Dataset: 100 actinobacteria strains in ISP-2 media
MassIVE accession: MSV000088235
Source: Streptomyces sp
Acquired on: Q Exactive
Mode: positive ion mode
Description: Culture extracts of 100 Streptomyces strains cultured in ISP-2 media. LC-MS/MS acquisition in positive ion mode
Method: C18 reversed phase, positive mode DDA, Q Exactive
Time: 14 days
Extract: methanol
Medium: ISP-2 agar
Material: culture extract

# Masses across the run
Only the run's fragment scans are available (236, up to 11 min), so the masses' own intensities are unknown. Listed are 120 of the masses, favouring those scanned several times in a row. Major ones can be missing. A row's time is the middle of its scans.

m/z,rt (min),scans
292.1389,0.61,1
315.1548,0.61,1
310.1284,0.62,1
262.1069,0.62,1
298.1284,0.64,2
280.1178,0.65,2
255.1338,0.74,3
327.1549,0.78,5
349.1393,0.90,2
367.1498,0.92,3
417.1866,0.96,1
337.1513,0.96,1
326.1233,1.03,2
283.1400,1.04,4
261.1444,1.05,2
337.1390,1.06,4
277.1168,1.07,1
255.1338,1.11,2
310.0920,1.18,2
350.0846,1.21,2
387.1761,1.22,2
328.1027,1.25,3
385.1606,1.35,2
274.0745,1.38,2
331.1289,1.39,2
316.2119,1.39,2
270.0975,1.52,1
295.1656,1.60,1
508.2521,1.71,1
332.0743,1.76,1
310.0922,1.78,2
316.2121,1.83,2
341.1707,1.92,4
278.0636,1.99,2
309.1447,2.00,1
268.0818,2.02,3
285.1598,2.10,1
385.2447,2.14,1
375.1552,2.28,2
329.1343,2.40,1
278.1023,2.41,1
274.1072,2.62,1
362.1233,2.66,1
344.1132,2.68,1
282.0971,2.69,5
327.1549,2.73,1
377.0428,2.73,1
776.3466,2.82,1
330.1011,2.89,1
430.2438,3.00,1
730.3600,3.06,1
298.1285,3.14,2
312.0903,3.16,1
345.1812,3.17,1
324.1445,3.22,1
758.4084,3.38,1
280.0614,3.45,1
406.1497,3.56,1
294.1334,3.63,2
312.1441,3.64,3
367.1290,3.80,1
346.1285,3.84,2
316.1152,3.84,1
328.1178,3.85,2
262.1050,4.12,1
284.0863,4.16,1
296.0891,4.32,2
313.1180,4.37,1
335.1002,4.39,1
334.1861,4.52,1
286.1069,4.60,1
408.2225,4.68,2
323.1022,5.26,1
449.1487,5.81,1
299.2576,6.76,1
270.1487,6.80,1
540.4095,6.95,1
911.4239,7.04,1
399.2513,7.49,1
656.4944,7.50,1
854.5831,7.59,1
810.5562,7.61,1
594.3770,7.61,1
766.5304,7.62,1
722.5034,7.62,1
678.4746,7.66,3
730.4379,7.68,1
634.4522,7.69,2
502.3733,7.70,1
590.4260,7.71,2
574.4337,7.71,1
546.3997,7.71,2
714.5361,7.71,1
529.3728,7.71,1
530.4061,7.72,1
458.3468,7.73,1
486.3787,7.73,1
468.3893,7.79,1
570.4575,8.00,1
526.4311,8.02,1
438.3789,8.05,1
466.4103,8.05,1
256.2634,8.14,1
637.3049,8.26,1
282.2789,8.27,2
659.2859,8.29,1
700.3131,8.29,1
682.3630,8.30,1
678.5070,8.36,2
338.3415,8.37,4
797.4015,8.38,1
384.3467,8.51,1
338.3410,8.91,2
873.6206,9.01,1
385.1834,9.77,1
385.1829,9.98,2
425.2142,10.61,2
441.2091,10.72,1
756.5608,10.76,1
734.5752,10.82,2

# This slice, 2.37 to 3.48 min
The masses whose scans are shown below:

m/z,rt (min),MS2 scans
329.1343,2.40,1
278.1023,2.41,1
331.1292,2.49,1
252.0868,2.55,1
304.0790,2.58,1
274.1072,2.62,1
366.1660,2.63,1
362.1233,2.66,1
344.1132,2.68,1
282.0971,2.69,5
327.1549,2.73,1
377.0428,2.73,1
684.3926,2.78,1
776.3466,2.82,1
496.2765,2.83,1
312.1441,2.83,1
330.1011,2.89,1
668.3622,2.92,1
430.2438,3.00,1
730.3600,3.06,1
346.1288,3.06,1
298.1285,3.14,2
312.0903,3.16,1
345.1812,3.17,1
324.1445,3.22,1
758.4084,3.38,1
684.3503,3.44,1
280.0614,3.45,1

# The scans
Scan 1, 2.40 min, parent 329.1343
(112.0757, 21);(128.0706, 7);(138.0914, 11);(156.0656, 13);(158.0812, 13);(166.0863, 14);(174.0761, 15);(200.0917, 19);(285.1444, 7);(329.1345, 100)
Tentative composition C14H21N2O7+. (p = 0.89).
Annotated peaks:
329.1345: C14H21N2O7+ precursor
285.1444: C13H21N2O5+ (loss of CO2)
200.0917: C9H14NO4+ (loss of C5H7NO3)
174.0761: C7H12NO4+ (loss of C7H9NO3)
166.0863: C9H12NO2+ (loss of C5H9NO5)
158.0812: C7H12NO3+ (loss of C7H9NO4)
156.0656: C7H10NO3+ (loss of C7H11NO4)
138.0914: C8H12NO+ (loss of C6H9NO6)
128.0706: C6H10NO2+
112.0757: C6H10NO+

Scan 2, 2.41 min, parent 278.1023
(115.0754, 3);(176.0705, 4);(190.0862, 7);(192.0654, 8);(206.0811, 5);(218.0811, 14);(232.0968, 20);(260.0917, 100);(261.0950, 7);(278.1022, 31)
C14H16NO5+; most likely C14H15NO5 as [M+H]+. No structure assigned. (p = 0.83).
Annotated peaks:
278.1022: C14H16NO5+ precursor
260.0917: C14H14NO4+ (loss of H2O)
232.0968: C13H14NO3+ (loss of CH2O2)
218.0811: C12H12NO3+ (loss of C2H4O2)
206.0811: C11H12NO3+ (loss of C3H4O2)
192.0654: C10H10NO3+ (loss of C4H6O2)
190.0862: C11H12NO2+ (loss of C3H4O3)
176.0705: C10H10NO2+ (loss of C4H6O3)

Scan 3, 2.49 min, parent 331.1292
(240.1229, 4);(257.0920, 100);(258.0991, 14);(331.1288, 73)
Tentative composition C17H19N2O5+. (p = 0.69).
Annotated peaks:
331.1288: C17H19N2O5+ precursor
258.0991: C14H14N2O3+•
257.0920: C14H13N2O3+ (loss of C3H6O2)

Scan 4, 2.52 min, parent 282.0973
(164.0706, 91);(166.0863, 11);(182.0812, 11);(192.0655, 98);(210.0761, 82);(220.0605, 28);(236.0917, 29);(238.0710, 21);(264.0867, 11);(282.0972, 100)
C13H16NO6+; most likely C13H15NO6 as [M+H]+. No structure assigned. (p = 0.77).
Annotated peaks:
282.0972: C13H16NO6+ precursor
264.0867: C13H14NO5+ (loss of H2O)
238.0710: C11H12NO5+ (loss of C2H4O)
236.0917: C12H14NO4+ (loss of CH2O2)
220.0605: C11H10NO4+ (loss of C2H6O2)
210.0761: C10H12NO4+ (loss of C3H4O2)
192.0655: C10H10NO3+ (loss of C3H6O3)
182.0812: C9H12NO3+ (loss of C4H4O3)
166.0863: C9H12NO2+ (loss of C4H4O4)
164.0706: C9H10NO2+ (loss of C4H6O4)

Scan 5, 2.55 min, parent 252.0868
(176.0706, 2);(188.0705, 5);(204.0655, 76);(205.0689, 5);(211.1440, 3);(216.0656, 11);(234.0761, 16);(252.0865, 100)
C12H14NO5+; most likely C12H13NO5 as [M+H]+. No structure assigned. (p = 0.88).
Annotated peaks:
252.0865: C12H14NO5+ precursor
234.0761: C12H12NO4+ (loss of H2O)
216.0656: C12H10NO3+ (loss of 2 H2O)
204.0655: C11H10NO3+ (loss of CH4O2)
188.0705: C11H10NO2+ (loss of CH2O2 + H2O)

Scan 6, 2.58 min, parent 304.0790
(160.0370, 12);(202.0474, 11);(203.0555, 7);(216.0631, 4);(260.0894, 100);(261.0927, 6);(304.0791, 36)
C13H15NNaO6+; most likely C13H15NO6 as [M+Na]+. No structure assigned. (p = 0.76).
Annotated peaks:
304.0791: C13H15NNaO6+ precursor
260.0894: C12H15NNaO4+ (loss of CO2)
203.0555: C8H11O6+ (loss of C5H4NNa)
202.0474: C9H9NNaO3+ (loss of C4H6O3)
160.0370: C7H7NNaO2+ (loss of C6H8O4)

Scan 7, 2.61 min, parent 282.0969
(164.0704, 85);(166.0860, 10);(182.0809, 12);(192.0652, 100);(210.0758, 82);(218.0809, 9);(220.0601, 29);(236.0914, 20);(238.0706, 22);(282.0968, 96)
C13H16NO6+; most likely C13H15NO6 as [M+H]+. No structure assigned. (p = 0.77).
Annotated peaks:
282.0968: C13H16NO6+ precursor
238.0706: C11H12NO5+ (loss of C2H4O)
236.0914: C12H14NO4+ (loss of CH2O2)
220.0601: C11H10NO4+ (loss of C2H6O2)
218.0809: C12H12NO3+ (loss of CH2O2 + H2O)
210.0758: C10H12NO4+ (loss of C3H4O2)
192.0652: C10H10NO3+ (loss of C3H6O3)
182.0809: C9H12NO3+ (loss of C4H4O3)
166.0860: C9H12NO2+ (loss of C4H4O4)
164.0704: C9H10NO2+ (loss of C4H6O4)

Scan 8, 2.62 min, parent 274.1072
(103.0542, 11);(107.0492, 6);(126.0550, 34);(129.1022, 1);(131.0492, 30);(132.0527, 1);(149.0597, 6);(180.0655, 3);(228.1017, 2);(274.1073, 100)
The ion is C15H16NO4+. (p = 1.00).
Annotated peaks:
274.1073: C15H16NO4+ precursor
228.1017: C14H14NO2+ (loss of CH2O2)
180.0655: C9H10NO3+ (loss of C6H6O)
149.0597: C9H9O2+ (loss of C6H7NO2)
131.0492: C9H7O+ (loss of C6H9NO3)
126.0550: C6H8NO2+ (loss of C9H8O2)
107.0492: C7H7O+ (loss of C8H9NO3)
103.0542: C8H7+ (loss of C7H9NO4)
Candidates for C15H15NO4 [M+H]+, with the chance of each:
Cc1cc(O)cc(=O)n1C(Cc1ccccc1)C(=O)O: 0.18
Cc1c(O)c(=O)ccn1C(Cc1ccccc1)C(=O)O: 0.16
something else: 0.66

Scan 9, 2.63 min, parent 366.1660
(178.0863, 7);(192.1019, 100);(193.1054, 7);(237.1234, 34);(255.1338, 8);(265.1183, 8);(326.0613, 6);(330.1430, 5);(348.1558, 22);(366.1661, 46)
Tentative composition C17H24N3O6+. (p = 0.80). Class: Carboxylic acids and derivatives.
Annotated peaks:
366.1661: C17H24N3O6+ precursor
348.1558: C17H22N3O5+ (loss of H2O)
330.1430: C17H20N3O4+ (loss of 2 H2O)
265.1183: C13H17N2O4+ (loss of C4H7NO2)
255.1338: C12H19N2O4+ (loss of C5H5NO2)
237.1234: C12H17N2O3+ (loss of C5H7NO3)
192.1019: C11H14NO2+ (loss of C6H10N2O4)
178.0863: C10H12NO2+ (loss of C7H12N2O4)

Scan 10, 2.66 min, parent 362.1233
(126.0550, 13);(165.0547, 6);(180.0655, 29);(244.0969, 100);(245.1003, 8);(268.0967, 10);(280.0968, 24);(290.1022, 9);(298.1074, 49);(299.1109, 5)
C18H20NO7+; most likely C18H19NO7 as [M+H]+. No structure assigned. (p = 0.99).
Annotated peaks:
298.1074: C17H16NO4+ (loss of CH2O2 + H2O)
290.1022: C15H16NO5+ (loss of C3H4O2)
280.0968: C17H14NO3+
268.0967: C16H14NO3+ (loss of C2H6O4)
244.0969: C14H14NO3+ (loss of C4H6O4)
180.0655: C9H10NO3+ (loss of C9H10O4)
165.0547: C9H9O3+ (loss of C9H11NO4)
126.0550: C6H8NO2+

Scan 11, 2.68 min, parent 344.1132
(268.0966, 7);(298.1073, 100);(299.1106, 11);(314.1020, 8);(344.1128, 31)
Elutes with scan 10, and the two masses fit one molecule, C18H19NO7, as [M+H]+ there and [M+H-H2O]+ here. That would make the ion C18H18NO6+.
Annotated peaks:
344.1128: C18H18NO6+ precursor
314.1020: C17H16NO5+ (loss of CH2O)
298.1073: C17H16NO4+ (loss of CH2O2)
268.0966: C16H14NO3+ (loss of C2H4O3)

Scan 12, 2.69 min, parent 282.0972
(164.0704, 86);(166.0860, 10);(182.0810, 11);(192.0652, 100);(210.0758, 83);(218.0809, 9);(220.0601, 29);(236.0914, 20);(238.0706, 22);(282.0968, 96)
The ion is C13H16NO6+. (p = 1.00).
Annotated peaks:
282.0968: C13H16NO6+ precursor
238.0706: C11H12NO5+ (loss of C2H4O)
236.0914: C12H14NO4+ (loss of CH2O2)
220.0601: C11H10NO4+ (loss of C2H6O2)
218.0809: C12H12NO3+ (loss of CH2O2 + H2O)
210.0758: C10H12NO4+ (loss of C3H4O2)
192.0652: C10H10NO3+ (loss of C3H6O3)
182.0810: C9H12NO3+ (loss of C4H4O3)
166.0860: C9H12NO2+ (loss of C4H4O4)
164.0704: C9H10NO2+ (loss of C4H6O4)

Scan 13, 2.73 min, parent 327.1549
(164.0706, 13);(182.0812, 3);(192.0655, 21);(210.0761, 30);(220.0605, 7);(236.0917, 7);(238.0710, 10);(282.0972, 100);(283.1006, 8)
Tentative composition C15H23N2O6+. (p = 0.60).
Annotated peaks:
282.0972: C13H16NO6+ (loss of C2H7N)
238.0710: C11H12NO5+ (loss of C4H11NO)
236.0917: C12H14NO4+ (loss of C3H9NO2)
210.0761: C10H12NO4+ (loss of C5H11NO2)
192.0655: C10H10NO3+ (loss of C5H13NO3)
164.0706: C9H10NO2+ (loss of C6H13NO4)

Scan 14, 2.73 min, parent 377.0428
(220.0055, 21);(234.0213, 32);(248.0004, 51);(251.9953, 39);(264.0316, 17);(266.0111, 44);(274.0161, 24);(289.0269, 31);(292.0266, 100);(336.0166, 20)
Mass differences fit C5H7NO3 to 248.0004. Formula candidates: C16H13N2O7S+, score 0.13.

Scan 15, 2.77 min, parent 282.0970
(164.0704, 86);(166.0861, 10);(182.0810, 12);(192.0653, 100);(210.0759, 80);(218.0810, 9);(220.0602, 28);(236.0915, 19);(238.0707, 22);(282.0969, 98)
The ion is C13H16NO6+. (p = 1.00).
Annotated peaks:
282.0969: C13H16NO6+ precursor
238.0707: C11H12NO5+ (loss of C2H4O)
236.0915: C12H14NO4+ (loss of CH2O2)
220.0602: C11H10NO4+ (loss of C2H6O2)
218.0810: C12H12NO3+ (loss of CH2O2 + H2O)
210.0759: C10H12NO4+ (loss of C3H4O2)
192.0653: C10H10NO3+ (loss of C3H6O3)
182.0810: C9H12NO3+ (loss of C4H4O3)
166.0861: C9H12NO2+ (loss of C4H4O4)
164.0704: C9H10NO2+ (loss of C4H6O4)

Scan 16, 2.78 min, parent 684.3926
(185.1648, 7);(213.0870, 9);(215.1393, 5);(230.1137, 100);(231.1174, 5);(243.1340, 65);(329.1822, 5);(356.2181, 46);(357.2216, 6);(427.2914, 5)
C31H54N7O10+; most likely C31H53N7O10 as [M+H]+. No structure assigned. (p = 0.94). Class: Carboxylic acids and derivatives.
Annotated peaks:
215.1393: C10H19N2O3+
213.0870: C9H13N2O4+
185.1648: C10H21N2O+

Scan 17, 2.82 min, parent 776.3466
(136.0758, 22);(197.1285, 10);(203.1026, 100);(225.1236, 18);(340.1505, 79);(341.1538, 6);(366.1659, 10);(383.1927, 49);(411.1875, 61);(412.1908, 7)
C35H50N7O13+; most likely C35H49N7O13 as [M+H]+. No structure assigned. (p = 0.96). Class: Polypeptides.
Annotated peaks:
225.1236: C11H17N2O3+
203.1026: C8H15N2O4+
197.1285: C10H17N2O2+
136.0758: C8H10NO+
Candidates for C35H49N7O13 [M+H]+, with the chance of each:
CC(C)CC(NC(=O)C1CCC(=O)N1)C(=O)NC(CC(=O)O)C(=O)NC(C)C(=O)NC(Cc1ccc(O)cc1)C(=O)N1CCCC1C(=O)NC(CO)C(=O)O (in silico): 0.10
something else: 0.90

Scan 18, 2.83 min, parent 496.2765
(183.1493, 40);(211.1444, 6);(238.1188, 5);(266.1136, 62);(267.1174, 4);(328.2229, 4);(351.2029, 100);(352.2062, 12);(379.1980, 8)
C23H38N5O7+; most likely C23H37N5O7 as [M+H]+. No structure assigned. (p = 0.98). Class: Polypeptides.
Annotated peaks:
379.1980: C18H27N4O5+ (loss of C5H11NO2)
351.2029: C17H27N4O4+ (loss of C6H11NO3)
266.1136: C12H16N3O4+
238.1188: C11H16N3O3+
211.1444: C11H19N2O2+
183.1493: C10H19N2O+
Candidates for C23H37N5O7 [M+H]+, with the chance of each:
CCC(C)C(NC(=O)C1CCCN1C(=O)CNC(=O)C1CCC(=O)N1)C(=O)NC(C(=O)O)C(C)C (in silico): 0.15
CC(C)CC(NC(=O)C1CCCN1C(=O)CNC(=O)C1CCC(=O)N1)C(=O)NC(C(=O)O)C(C)C (in silico): 0.04
something else: 0.81

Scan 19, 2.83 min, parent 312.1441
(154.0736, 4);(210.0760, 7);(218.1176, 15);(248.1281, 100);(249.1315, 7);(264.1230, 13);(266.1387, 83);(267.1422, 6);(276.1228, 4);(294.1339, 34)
C15H22NO6+; most likely C15H21NO6 as [M+H]+. No structure assigned. (p = 0.99). Class: Carboxylic acids and derivatives.
Annotated peaks:
294.1339: C15H20NO5+ (loss of H2O)
266.1387: C14H20NO4+ (loss of CH2O2)
264.1230: C14H18NO4+ (loss of CH4O2)
248.1281: C14H18NO3+ (loss of CH2O2 + H2O)
218.1176: C13H16NO2+ (loss of C2H6O4)
210.0760: C10H12NO4+ (loss of C5H10O2)
Candidates for C15H21NO6 [M+H]+, with the chance of each:
CC(C)CC(C(=O)O)n1c(O)c2c(c1O)C1CC2C(O)C1O (in silico): 0.08
Domoic acid, CC(=CC=CC(C)C(=O)O)C1CNC(C(=O)O)C1CC(=O)O: 0.04
something else: 0.88

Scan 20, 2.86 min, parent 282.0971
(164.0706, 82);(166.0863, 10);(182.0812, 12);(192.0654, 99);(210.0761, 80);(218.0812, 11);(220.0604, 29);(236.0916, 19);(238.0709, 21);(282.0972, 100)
C13H16NO6+; most likely C13H15NO6 as [M+H]+. No structure assigned. (p = 0.77).
Annotated peaks:
282.0972: C13H16NO6+ precursor
238.0709: C11H12NO5+ (loss of C2H4O)
236.0916: C12H14NO4+ (loss of CH2O2)
220.0604: C11H10NO4+ (loss of C2H6O2)
218.0812: C12H12NO3+ (loss of CH2O2 + H2O)
210.0761: C10H12NO4+ (loss of C3H4O2)
192.0654: C10H10NO3+ (loss of C3H6O3)
182.0812: C9H12NO3+ (loss of C4H4O3)
166.0863: C9H12NO2+ (loss of C4H4O4)
164.0706: C9H10NO2+ (loss of C4H6O4)

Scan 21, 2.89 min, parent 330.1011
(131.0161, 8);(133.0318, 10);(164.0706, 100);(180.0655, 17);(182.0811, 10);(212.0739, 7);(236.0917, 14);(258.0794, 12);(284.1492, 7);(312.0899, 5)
C14H20NO6S+; most likely C14H19NO6S as [M+H]+. No structure assigned. (p = 0.86).
Annotated peaks:
312.0899: C14H18NO5S+ (loss of H2O)
258.0794: C11H16NO4S+ (loss of C3H4O2)
236.0917: C12H14NO4+ (loss of C2H6O2S)
212.0739: C10H14NO2S+ (loss of C4H6O4)
182.0811: C9H12NO3+ (loss of C5H8O3S)
180.0655: C9H10NO3+ (loss of C5H10O3S)
164.0706: C9H10NO2+ (loss of C5H10O4S)
133.0318: C5H9O2S+ (loss of C9H11NO4)
131.0161: C5H7O2S+ (loss of C9H13NO4)

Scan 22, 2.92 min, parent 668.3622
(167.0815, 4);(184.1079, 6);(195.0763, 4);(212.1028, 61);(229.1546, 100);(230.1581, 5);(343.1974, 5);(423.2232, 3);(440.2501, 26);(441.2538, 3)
C30H50N7O10+; most likely C30H49N7O10 as [M+H]+. No structure assigned. (p = 1.00). Class: Peptidomimetics.
Annotated peaks:
229.1546: C11H21N2O3+
212.1028: C9H14N3O3+
184.1079: C8H14N3O2+

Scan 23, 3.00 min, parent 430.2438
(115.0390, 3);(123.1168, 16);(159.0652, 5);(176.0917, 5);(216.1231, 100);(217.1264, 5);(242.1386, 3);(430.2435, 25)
Likely COC(=O)CCC(=O)OCCN1C(C)(C)CC(OC(=O)CCC(=O)OC)CC1(C)C (C21H35NO8, [M+H]+). (p = 0.77). Class: Carboxylic acids and derivatives.
Annotated peaks:
430.2435: C21H36NO8+ precursor
216.1231: C10H18NO4+
176.0917: C7H14NO4+
159.0652: C7H11O4+ (*CCOC(=O)CCC(=O)OC)
123.1168: C9H15+
Candidates for C21H35NO8 [M+H]+, with the chance of each:
COC(=O)CCC(=O)OCCN1C(C)(C)CC(OC(=O)CCC(=O)OC)CC1(C)C: 0.77
something else: 0.23

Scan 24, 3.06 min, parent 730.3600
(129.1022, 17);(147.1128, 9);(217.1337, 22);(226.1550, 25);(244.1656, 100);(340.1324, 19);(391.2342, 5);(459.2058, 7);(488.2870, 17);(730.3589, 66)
C35H52N7O8S+; most likely C35H51N7O8S as [M+H]+. No structure assigned. (p = 0.95).
Annotated peaks:
730.3589: C35H52N7O8S+ precursor
244.1656: C11H22N3O3+
226.1550: C11H20N3O2+
217.1337: C13H17N2O+
147.1128: C6H15N2O2+
129.1022: C6H13N2O+
Candidates for C35H51N7O8S [M+H]+, with the chance of each:
CSCCC(NC(=O)C1CCC(=O)N1)C(=O)N1CCCC1C(=O)NC(Cc1ccccc1)C(=O)N1CCCC1C(=O)NC(CCCCN)C(=O)O (in silico): 0.23
something else: 0.77

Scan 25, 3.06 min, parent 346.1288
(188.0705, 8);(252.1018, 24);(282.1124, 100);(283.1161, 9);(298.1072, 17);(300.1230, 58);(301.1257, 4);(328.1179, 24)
C18H20NO6+; most likely C18H19NO6 as [M+H]+. No structure assigned. (p = 0.93).
Annotated peaks:
328.1179: C18H18NO5+ (loss of H2O)
300.1230: C17H18NO4+ (loss of CH2O2)
298.1072: C17H16NO4+ (loss of CH4O2)
282.1124: C17H16NO3+ (loss of CH2O2 + H2O)
252.1018: C16H14NO2+ (loss of C2H6O4)
188.0705: C11H10NO2+ (loss of C7H10O4)
Candidates for C18H19NO6 [M+H]+, with the chance of each:
O=C(O)C(Cc1ccccc1)N1C(=O)C2C3CCC(O3)C2(CO)C1=O (in silico): 0.08
O=C(O)C(Cc1ccccc1)NC(Cc1ccc(O)c(O)c1)C(=O)O: 0.06
something else: 0.86

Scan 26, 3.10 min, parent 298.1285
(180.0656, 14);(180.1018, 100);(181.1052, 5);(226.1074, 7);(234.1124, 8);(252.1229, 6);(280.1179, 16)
C14H20NO6+; most likely C14H19NO6 as [M+H]+. No structure assigned. (p = 0.93).
Annotated peaks:
280.1179: C14H18NO5+ (loss of H2O)
252.1229: C13H18NO4+ (loss of CH2O2)
234.1124: C13H16NO3+ (loss of CH2O2 + H2O)
226.1074: C11H16NO4+ (loss of C3H4O2)
180.1018: C10H14NO2+ (loss of C4H6O4)
180.0656: C9H10NO3+ (loss of C5H10O3)

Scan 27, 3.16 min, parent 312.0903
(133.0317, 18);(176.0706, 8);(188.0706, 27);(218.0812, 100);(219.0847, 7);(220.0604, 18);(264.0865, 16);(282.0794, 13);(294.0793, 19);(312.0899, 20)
C14H18NO5S+; most likely C14H17NO5S as [M+H]+. No structure assigned. (p = 0.97). Class: Carboxylic acids and derivatives.
Annotated peaks:
312.0899: C14H18NO5S+ precursor
294.0793: C14H16NO4S+ (loss of H2O)
282.0794: C13H16NO4S+ (loss of CH2O)
264.0865: C13H14NO5+ (loss of CH4S)
220.0604: C11H10NO4+ (loss of C3H8OS)
218.0812: C12H12NO3+ (loss of C2H6O2S)
188.0706: C11H10NO2+ (loss of C3H8O3S)
176.0706: C10H10NO2+ (loss of C4H8O3S)
133.0317: C5H9O2S+ (loss of C9H9NO3)

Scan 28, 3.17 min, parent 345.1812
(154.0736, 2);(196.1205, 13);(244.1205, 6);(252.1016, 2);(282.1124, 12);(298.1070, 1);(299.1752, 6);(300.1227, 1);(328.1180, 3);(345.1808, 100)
Tentative composition C19H25N2O4+. (p = 0.84).
Annotated peaks:
345.1808: C19H25N2O4+ precursor
300.1227: C17H18NO4+ (loss of C2H7N)
299.1752: C18H23N2O2+ (loss of CH2O2)
282.1124: C17H16NO3+
252.1016: C16H14NO2+
244.1205: C14H16N2O2+•
196.1205: C10H16N2O2+•
154.0736: C7H10N2O2+•

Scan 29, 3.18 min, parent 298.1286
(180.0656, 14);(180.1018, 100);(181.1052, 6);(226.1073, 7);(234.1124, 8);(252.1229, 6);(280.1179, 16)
C14H20NO6+; most likely C14H19NO6 as [M+H]+. No structure assigned. (p = 0.93).
Annotated peaks:
280.1179: C14H18NO5+ (loss of H2O)
252.1229: C13H18NO4+ (loss of CH2O2)
234.1124: C13H16NO3+ (loss of CH2O2 + H2O)
226.1073: C11H16NO4+ (loss of C3H4O2)
180.1018: C10H14NO2+ (loss of C4H6O4)
180.0656: C9H10NO3+ (loss of C5H10O3)

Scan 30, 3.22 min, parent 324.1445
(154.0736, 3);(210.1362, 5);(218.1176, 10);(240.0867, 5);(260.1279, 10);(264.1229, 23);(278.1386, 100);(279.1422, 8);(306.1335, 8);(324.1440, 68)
C16H22NO6+; most likely C16H21NO6 as [M+H]+. No structure assigned. (p = 0.96). Class: Carboxylic acids and derivatives.
Annotated peaks:
324.1440: C16H22NO6+ precursor
306.1335: C16H20NO5+ (loss of H2O)
278.1386: C15H20NO4+ (loss of CH2O2)
264.1229: C14H18NO4+ (loss of C2H4O2)
260.1279: C15H18NO3+ (loss of CH2O2 + H2O)
240.0867: C11H14NO5+ (loss of C5H8O)
218.1176: C13H16NO2+ (loss of C3H6O4)

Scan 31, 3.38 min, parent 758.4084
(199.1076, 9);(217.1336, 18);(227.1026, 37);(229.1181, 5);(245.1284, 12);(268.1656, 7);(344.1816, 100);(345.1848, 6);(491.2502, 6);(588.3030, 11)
C37H56N7O10+; most likely C37H55N7O10 as [M+H]+. No structure assigned. (p = 0.87). Class: Carboxylic acids and derivatives.
Annotated peaks:
588.3030: C29H42N5O8+ (loss of C8H14N2O2)
491.2502: C24H35N4O7+
268.1656: C13H22N3O3+
245.1284: C14H17N2O2+
229.1181: C10H17N2O4+
227.1026: C10H15N2O4+
217.1336: C13H17N2O+
199.1076: C9H15N2O3+
Candidates for C37H55N7O10 [M+H]+, with the chance of each:
CC(NC(=O)C(N)C(C)C)C(=O)N1CCCC1C(=O)NC(Cc1ccccc1)C(=O)N1CCCC1C(=O)NC(CCC(=O)O)C(=O)NC(C(=O)O)C(C)C (in silico): 0.22
something else: 0.78

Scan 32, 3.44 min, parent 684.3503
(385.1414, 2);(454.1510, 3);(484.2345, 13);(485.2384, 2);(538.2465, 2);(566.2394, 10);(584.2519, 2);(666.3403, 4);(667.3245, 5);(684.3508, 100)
Mass differences fit NH3 to 667.3245, H2O to 666.3403. Formula candidates: C36H50N3O10+, score 0.27.

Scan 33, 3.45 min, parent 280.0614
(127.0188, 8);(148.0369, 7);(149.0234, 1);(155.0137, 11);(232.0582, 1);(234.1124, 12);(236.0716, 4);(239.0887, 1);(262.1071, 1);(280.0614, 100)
C11H15NNaO4S+; most likely C11H15NO4S as [M+Na]+. No structure assigned. (p = 0.99). Class: Carboxylic acids and derivatives.
Annotated peaks:
280.0614: C11H15NNaO4S+ precursor
236.0716: C10H15NNaO2S+ (loss of CO2)
232.0582: C10H11NNaO4+ (loss of CH4S)
155.0137: C5H8NaO2S+ (loss of C6H7NO2)
149.0234: C8H5O3+
148.0369: C6H7NNaO2+ (loss of C5H8O2S)

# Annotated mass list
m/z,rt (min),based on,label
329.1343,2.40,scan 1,tentatively C14H21N2O7+
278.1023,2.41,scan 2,probably C14H15NO5 [M+H]+
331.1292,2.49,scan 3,tentatively C17H19N2O5+
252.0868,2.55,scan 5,probably C12H13NO5 [M+H]+
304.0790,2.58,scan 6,probably C13H15NO6 [M+Na]+
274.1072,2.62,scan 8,C15H16NO4+
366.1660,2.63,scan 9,tentatively C17H24N3O6+
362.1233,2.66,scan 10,probably C18H19NO7 [M+H]+
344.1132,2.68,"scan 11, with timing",probably [M+H-H2O]+ of the molecule that gives 362.1233 (C18H19NO7)
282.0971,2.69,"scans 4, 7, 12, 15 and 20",probably C13H15NO6 [M+H]+
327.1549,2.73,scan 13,tentatively C15H23N2O6+
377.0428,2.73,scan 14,no label
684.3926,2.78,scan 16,probably C31H53N7O10 [M+H]+
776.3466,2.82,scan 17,probably C35H49N7O13 [M+H]+
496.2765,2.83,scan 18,probably C23H37N5O7 [M+H]+
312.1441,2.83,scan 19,probably C15H21NO6 [M+H]+
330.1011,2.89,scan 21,probably C14H19NO6S [M+H]+
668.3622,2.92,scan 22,probably C30H49N7O10 [M+H]+
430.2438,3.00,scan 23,"likely COC(=O)CCC(=O)OCCN1C(C)(C)CC(OC(=O)CCC(=O)OC)CC1(C)C, C21H35NO8 [M+H]+, usually a lab contaminant"
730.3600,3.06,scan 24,probably C35H51N7O8S [M+H]+
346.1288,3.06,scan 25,probably C18H19NO6 [M+H]+
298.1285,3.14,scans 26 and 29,probably C14H19NO6 [M+H]+
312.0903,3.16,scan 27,probably C14H17NO5S [M+H]+
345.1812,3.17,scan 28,tentatively C19H25N2O4+
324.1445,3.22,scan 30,probably C16H21NO6 [M+H]+
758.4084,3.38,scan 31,probably C37H55N7O10 [M+H]+
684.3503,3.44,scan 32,no label
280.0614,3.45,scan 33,probably C11H15NO4S [M+Na]+

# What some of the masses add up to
- At 2.66 min, 2 masses probably come from one molecule, C18H19NO7: 362.1233 [M+H]+ and 344.1132 [M+H-H2O]+.